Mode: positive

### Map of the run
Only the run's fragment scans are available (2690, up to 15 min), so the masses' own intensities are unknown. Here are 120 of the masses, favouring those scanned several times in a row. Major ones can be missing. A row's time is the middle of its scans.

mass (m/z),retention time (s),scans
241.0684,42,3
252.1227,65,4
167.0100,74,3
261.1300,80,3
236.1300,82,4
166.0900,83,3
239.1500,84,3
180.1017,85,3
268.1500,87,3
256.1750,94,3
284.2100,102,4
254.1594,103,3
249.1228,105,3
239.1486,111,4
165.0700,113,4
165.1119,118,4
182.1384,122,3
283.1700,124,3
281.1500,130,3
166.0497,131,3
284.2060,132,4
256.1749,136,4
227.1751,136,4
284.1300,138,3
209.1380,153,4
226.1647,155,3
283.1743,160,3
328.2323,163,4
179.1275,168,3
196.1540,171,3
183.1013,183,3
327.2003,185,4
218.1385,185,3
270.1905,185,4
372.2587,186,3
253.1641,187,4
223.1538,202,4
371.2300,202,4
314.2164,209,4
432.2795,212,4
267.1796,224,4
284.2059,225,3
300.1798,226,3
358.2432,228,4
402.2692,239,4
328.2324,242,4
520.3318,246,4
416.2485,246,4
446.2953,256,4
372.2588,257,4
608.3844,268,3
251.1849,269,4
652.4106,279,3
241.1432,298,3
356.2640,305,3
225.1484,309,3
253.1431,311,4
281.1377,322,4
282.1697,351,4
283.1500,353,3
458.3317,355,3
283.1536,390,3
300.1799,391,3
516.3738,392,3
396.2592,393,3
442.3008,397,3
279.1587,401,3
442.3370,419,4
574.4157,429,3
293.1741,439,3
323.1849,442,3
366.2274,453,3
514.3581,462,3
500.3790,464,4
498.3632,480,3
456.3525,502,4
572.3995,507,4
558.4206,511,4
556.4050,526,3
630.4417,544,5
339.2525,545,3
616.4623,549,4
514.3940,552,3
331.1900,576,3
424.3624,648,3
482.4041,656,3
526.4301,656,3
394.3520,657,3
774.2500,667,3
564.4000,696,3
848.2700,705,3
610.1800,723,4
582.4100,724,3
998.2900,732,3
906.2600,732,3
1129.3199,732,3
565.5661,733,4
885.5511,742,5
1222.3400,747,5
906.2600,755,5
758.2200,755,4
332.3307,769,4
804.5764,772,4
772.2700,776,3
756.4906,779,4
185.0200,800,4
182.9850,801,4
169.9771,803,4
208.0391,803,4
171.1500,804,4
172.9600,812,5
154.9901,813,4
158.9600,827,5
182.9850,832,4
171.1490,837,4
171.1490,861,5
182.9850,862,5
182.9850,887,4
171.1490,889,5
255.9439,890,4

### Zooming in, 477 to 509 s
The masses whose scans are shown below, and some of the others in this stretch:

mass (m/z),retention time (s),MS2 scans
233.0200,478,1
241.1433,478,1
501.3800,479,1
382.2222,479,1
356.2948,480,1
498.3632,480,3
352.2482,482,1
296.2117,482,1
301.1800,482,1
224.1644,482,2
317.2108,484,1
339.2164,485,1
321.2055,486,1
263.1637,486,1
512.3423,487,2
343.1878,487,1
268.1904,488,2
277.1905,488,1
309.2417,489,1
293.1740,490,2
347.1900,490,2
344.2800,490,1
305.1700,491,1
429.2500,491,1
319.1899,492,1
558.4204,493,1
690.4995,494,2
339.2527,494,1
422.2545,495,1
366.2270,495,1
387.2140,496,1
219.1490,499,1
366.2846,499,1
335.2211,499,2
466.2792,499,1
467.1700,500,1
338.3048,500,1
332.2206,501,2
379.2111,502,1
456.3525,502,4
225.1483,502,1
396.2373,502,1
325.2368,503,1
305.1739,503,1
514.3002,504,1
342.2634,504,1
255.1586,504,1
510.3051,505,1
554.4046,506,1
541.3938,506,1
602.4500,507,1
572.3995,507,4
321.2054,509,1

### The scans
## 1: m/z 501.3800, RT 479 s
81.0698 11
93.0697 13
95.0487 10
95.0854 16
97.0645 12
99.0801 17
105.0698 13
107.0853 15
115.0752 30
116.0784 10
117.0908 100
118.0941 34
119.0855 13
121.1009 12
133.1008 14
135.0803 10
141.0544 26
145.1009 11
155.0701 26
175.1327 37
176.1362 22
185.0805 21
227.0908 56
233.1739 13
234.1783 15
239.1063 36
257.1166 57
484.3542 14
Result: Mass differences fit NH3 to 484.3542. Fragments with one fitting formula: 155.0701 C8H11O3+, 141.0544 C7H9O3+, 117.0908 C6H13O2+, 115.0752 C6H11O2+, 99.0801 C6H11O+. No confident formula. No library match.

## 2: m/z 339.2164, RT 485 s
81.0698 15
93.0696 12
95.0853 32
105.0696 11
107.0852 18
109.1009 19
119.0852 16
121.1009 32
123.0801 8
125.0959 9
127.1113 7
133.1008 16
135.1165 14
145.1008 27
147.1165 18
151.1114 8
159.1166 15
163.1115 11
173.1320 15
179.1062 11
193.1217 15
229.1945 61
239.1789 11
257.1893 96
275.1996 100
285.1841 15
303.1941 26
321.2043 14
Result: Ion C19H31O5+, likely [M+H]+ of C19H30O5; structure open.

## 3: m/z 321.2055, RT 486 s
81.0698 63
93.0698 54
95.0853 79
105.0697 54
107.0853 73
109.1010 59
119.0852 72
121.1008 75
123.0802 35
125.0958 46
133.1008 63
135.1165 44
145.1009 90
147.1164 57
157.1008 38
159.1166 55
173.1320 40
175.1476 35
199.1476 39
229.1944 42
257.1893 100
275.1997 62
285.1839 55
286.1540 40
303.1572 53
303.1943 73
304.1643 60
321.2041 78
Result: Appears at about the same time as scan 2, and together they fit one molecule, C19H30O5, as [M+H]+ there and [M+H-H2O]+ here. That would make the ion C19H29O4+.

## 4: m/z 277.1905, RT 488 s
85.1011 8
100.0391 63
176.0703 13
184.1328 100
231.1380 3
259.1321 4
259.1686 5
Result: Ion C16H25N2O2+, likely [M+H]+ of C16H24N2O2; structure open. Class: Benzene and substituted derivatives.
Structure candidates for C16H24N2O2 [M+H]+, most likely first:
  N-hexyl-N'-phenylbutanediamide, CCCCCCNC(=O)CCC(=O)Nc1ccccc1, p=0.33
  not listed, p=0.67

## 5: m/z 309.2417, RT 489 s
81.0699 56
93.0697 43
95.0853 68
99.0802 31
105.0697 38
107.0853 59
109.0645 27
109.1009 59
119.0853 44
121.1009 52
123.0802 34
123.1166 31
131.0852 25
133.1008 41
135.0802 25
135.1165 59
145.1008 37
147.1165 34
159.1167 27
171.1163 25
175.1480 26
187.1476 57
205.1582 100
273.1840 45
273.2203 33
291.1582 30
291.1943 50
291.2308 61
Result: Peaks explained: 291.2308 C19H31O2+, 205.1582 C14H21O+, 95.0853 C7H11+. Ion formula C19H33O3+; adduct and structure open.

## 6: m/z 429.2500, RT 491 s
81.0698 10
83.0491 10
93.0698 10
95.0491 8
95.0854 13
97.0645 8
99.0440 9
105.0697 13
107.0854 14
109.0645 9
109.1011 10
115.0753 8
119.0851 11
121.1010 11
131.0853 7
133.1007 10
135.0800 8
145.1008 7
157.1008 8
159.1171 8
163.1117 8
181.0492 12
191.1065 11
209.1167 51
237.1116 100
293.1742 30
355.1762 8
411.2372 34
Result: Assigned product ions: 411.2372 C22H35O7+, 293.1742 C17H25O4+, 237.1116 C13H17O4+, 209.1167 C12H17O3+. Ion C22H37O8+, likely [M+H]+ of C22H36O8; structure open.

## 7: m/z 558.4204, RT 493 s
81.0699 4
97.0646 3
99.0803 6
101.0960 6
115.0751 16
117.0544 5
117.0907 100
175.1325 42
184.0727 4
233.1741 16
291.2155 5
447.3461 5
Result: Tentatively PPG (9), CC(O)COC(C)COC(C)COC(C)COC(C)COC(C)COC(C)COC(C)COC(C)CO (C27H56O10, [M+NH4]+).
Structure candidates for C27H56O10 [M+NH4]+, most likely first:
  PPG (9), CC(O)COC(C)COC(C)COC(C)COC(C)COC(C)COC(C)COC(C)COC(C)CO, p=0.65
  not listed, p=0.35

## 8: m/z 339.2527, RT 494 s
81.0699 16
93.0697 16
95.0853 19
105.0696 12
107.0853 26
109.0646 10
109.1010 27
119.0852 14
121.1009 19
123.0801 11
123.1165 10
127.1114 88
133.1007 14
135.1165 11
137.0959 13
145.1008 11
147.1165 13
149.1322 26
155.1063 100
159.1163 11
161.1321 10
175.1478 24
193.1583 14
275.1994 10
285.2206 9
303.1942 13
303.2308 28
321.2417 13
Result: Assigned ions: 303.2308 C20H31O2+, 155.1063 C9H15O2+, 127.1114 C8H15O+, 109.1010 C8H13+. Ion formula C20H35O4+; adduct and structure open.

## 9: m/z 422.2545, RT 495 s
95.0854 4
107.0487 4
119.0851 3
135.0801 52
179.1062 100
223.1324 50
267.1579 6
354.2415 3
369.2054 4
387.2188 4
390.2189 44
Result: Ion C23H36NO6+, likely [M+NH4]+ of C23H32O6; structure open.
Structure candidates for C23H32O6 [M+NH4]+, most likely first:
  CC(C)(c1ccc(OCCOCCO)cc1)c1ccc(OCCOCCO)cc1, p=0.18
  CC(C)(c1ccc(OCCO)cc1)c1ccc(OCCOCCOCCO)cc1 (in silico), p=0.18
  not listed, p=0.64

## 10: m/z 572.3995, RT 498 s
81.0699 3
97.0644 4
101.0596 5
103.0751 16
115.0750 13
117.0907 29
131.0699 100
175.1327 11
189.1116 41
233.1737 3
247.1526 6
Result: Assigned product ions: 189.1116 C9H17O4+, 131.0699 C6H11O3+. Ion C27H58NO11+, likely [M+NH4]+ of C27H54O11; structure open. Class: Organooxygen compounds.
Structure candidates for C27H54O11 [M+NH4]+, most likely first:
  CC(O)COC(C)COC(C)COC(C)COC(C)COC(C)COC(C)COC(C)COC(C)C(=O)O (in silico), p=0.21
  CC(O)COC(C)COC(C)COC(C)C(=O)OC(C)COC(C)COC(C)COC(C)COC(C)CO, p=0.06
  CC(O)COC(C)COC(C)COC(C)COC(C)COC(C)COC(C)COC(C)COCCC(=O)O, p=0.04
  not listed, p=0.69

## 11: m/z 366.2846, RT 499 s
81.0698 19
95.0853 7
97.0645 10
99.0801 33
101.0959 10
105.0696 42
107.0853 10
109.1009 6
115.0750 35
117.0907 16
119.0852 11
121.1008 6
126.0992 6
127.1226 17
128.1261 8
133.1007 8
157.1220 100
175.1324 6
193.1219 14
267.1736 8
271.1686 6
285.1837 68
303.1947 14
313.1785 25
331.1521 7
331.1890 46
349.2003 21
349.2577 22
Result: Mass differences fit NH3 to 349.2577. Ion C18H40NO6+, likely [M+NH4]+ of C18H36O6; structure open.

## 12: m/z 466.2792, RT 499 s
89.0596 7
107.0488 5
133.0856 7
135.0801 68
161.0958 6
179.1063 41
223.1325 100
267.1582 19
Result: Ion C25H40NO7+, likely [M+NH4]+ of C25H36O7; structure open.
Structure candidates for C25H36O7 [M+NH4]+, most likely first:
  CC(C)(c1ccc(OCCOCCO)cc1)c1ccc(OCCOCCOCCO)cc1 (in silico), p=0.21
  not listed, p=0.79

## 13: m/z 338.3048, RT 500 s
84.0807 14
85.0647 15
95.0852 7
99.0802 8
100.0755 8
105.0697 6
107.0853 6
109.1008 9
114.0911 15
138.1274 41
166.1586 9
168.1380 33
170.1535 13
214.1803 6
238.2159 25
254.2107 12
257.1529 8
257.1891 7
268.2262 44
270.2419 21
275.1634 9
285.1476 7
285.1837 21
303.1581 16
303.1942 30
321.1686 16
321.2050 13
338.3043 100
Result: Ion formula C21H40NO2+; adduct and structure open.

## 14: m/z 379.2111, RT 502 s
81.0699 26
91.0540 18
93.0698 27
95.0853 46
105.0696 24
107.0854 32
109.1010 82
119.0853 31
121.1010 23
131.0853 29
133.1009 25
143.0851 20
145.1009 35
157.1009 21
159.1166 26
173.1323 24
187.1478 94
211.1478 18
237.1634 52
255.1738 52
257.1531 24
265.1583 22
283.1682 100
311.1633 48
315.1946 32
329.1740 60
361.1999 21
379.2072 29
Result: Ion formula C21H31O6+; adduct and structure open.

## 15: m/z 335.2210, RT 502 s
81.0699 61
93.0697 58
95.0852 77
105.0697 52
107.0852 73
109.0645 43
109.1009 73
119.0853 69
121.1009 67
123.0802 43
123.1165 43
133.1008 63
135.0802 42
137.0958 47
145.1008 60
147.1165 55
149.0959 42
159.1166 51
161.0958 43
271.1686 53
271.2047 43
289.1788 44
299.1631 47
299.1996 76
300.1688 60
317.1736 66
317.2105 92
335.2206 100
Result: Ion formula C20H31O4+; adduct and structure open.

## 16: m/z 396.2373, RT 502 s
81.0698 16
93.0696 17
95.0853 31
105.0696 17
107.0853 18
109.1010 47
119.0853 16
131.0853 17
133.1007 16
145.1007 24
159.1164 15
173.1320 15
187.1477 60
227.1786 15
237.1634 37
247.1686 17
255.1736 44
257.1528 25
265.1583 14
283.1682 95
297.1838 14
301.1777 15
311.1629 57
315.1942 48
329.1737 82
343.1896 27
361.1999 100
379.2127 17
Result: Assigned ions: 361.1999 C21H29O5+, 329.1737 C20H25O4+, 283.1682 C19H23O2+. Ion C21H34NO6+, likely [M+NH4]+ of C21H30O6; structure open.

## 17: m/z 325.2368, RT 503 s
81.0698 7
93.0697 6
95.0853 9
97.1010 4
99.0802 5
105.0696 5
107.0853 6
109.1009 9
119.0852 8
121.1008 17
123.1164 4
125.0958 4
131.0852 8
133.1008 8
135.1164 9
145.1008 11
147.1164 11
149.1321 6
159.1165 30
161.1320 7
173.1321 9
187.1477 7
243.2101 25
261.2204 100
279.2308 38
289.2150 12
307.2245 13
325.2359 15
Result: Ion C19H33O4+, likely [M+H]+ of C19H32O4; structure open.

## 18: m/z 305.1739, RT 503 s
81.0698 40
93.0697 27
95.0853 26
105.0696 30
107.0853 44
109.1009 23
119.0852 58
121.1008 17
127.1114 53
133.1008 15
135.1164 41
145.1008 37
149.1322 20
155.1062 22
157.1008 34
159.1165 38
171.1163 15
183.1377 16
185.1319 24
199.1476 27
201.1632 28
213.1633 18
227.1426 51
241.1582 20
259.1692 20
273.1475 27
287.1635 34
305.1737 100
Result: Fragment formulas: 227.1426 C16H19O+, 127.1114 C8H15O+, 119.0852 C9H11+. Ion formula C18H25O4+; adduct and structure open.
Structure candidates for C18H24O4 [M+H]+, most likely first:
  C=C1CCC(C2CC(=O)OC2=O)C(=O)CCC2C1CC2(C)C, p=0.10
  not listed, p=0.90

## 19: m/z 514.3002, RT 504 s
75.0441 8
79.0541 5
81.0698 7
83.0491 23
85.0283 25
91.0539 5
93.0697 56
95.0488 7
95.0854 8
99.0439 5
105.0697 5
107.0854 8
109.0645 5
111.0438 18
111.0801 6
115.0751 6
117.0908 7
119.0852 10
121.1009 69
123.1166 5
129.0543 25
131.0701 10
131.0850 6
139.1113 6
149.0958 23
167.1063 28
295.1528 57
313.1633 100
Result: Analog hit: Cuniloside | CC(C)(O)C1CC=C(C(=O)OCC2OC(OC(=O)C3=CCC(C(C)(C)O)CC3)C(O)C(O)C2O)CC1 | [M+NH4]+ | delta -15.9949 | -O. That gives C26H40O9 ([M+NH4]+). Treat the relationship as a lead only.

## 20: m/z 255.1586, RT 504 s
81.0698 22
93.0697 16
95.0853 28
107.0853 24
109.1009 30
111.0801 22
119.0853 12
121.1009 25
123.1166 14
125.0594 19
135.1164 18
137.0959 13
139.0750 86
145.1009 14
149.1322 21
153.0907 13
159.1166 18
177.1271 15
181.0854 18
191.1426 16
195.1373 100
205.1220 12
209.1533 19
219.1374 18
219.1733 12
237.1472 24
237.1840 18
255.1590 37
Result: Mass differences fit H2O to 237.1472, CH2O2 to 209.1533, C2H4O2 to 195.1373, C6H10O4 to 109.1009. Ion formula C14H23O4+; adduct and structure open. This scan alone may not settle the call.

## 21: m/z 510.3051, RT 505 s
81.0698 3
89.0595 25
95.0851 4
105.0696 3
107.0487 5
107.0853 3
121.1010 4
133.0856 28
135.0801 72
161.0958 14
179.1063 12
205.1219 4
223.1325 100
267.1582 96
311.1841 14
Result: Ion C27H44NO8+, likely [M+NH4]+ of C27H40O8; structure open.
Structure candidates for C27H40O8 [M+NH4]+, most likely first:
  CC(C)(c1ccc(OCCOCCOCCO)cc1)c1ccc(OCCOCCOCCO)cc1, p=0.25
  CC(C)(c1ccc(OCCOCCO)cc1)c1ccc(OCCOCCOCCOCCO)cc1 (in silico), p=0.08
  CCC(c1ccc(OCCOCCOCCO)cc1)c1ccc(OCCOCCOCCO)cc1, p=0.04
  not listed, p=0.63

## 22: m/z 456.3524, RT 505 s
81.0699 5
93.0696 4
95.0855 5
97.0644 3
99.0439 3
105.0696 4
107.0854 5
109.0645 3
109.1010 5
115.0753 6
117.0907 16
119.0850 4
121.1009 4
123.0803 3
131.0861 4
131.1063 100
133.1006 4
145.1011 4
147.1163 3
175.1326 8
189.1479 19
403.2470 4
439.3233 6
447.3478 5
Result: Ion C22H50NO8+, likely [M+NH4]+ of C22H46O8; structure open.
Structure candidates for C22H46O8 [M+NH4]+, most likely first:
  COCC(C)OCC(C)OCC(C)OCC(C)OCC(C)OCC(C)OCC(C)O, p=0.13
  COC(C)COC(C)COC(C)COC(C)COC(C)COC(C)COC(C)CO, p=0.07
  not listed, p=0.80

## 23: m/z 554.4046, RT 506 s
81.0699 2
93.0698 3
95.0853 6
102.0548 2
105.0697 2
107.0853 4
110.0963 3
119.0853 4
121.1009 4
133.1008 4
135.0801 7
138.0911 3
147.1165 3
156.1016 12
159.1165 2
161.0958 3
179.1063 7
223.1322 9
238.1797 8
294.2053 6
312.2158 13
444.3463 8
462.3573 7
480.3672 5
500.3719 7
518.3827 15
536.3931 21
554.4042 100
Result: Ion C31H56NO7+, likely [M+H]+ of C31H55NO7; structure open.

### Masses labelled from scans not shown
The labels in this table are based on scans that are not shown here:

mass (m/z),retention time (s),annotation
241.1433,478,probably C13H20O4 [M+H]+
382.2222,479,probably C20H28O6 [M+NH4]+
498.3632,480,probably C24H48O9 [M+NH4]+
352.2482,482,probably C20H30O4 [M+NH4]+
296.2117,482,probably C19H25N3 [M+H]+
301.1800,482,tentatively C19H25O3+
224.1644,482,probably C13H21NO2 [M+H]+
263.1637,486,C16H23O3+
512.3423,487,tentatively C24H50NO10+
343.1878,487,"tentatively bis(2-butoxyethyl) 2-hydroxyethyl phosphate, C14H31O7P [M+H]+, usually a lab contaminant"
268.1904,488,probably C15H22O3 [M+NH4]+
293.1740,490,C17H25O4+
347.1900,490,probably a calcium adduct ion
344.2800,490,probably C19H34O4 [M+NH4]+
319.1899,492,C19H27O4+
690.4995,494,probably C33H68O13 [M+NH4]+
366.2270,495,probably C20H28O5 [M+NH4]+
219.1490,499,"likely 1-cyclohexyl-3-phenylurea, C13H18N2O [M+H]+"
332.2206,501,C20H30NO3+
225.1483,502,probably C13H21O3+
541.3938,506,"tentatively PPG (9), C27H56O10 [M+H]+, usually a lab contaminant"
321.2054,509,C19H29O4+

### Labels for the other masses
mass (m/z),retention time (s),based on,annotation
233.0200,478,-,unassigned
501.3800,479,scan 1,unassigned
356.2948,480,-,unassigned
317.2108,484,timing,probably [M+H-H2O]+ of the molecule that gives 352.2482 (C20H30O4)
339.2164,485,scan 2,probably C19H30O5 [M+H]+
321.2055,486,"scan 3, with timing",probably [M+H-H2O]+ of the molecule that gives 339.2164 (C19H30O5)
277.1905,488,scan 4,probably C16H24N2O2 [M+H]+
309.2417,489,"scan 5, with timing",probably [M+H-H2O]+ of the molecule that gives 344.2800 (C19H34O4)
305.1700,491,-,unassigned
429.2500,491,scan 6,probably C22H36O8 [M+H]+
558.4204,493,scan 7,"tentatively PPG (9), C27H56O10 [M+NH4]+, usually a lab contaminant"
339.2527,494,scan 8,C20H35O4+
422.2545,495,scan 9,probably C23H32O6 [M+NH4]+
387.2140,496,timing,probably [M+K]+ of the molecule that gives 366.2846 (C18H36O6)
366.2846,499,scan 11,probably C18H36O6 [M+NH4]+
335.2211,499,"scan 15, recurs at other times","C20H31O4+ (perhaps background, or a peak's tail)"
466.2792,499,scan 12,probably C25H36O7 [M+NH4]+
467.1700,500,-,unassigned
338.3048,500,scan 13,C21H40NO2+
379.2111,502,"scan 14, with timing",probably [M+H]+ of the molecule that gives 396.2373 (C21H30O6)
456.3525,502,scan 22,probably C22H46O8 [M+NH4]+
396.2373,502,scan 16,probably C21H30O6 [M+NH4]+
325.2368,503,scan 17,probably C19H32O4 [M+H]+
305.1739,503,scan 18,C18H25O4+
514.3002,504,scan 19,probably C26H40O9 [M+NH4]+
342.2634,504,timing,probably [M+NH4]+ of the molecule that gives 325.2368 (C19H32O4)
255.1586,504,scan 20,probably C14H23O4+
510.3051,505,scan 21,probably C27H40O8 [M+NH4]+
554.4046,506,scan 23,probably C31H55NO7 [M+H]+
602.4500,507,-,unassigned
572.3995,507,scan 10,probably C27H54O11 [M+NH4]+

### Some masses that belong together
- At 482 s, 2 masses probably come from one molecule, C20H30O4: 352.2482 [M+NH4]+ and 317.2108 [M+H-H2O]+.
- At 485 s, 2 masses probably come from one molecule, C19H30O5: 339.2164 [M+H]+ and 321.2055 [M+H-H2O]+.
- At 490 s, 2 masses probably come from one molecule, C19H34O4: 344.2800 [M+NH4]+ and 309.2417 [M+H-H2O]+.
- At 499 s, 2 masses probably come from one molecule, C18H36O6: 366.2846 [M+NH4]+ and 387.2140 [M+K]+.
- At 502 s, 2 masses probably come from one molecule, C21H30O6: 396.2373 [M+NH4]+ and 379.2111 [M+H]+.
- At 503 s, 2 masses probably come from one molecule, C19H32O4: 325.2368 [M+H]+ and 342.2634 [M+NH4]+.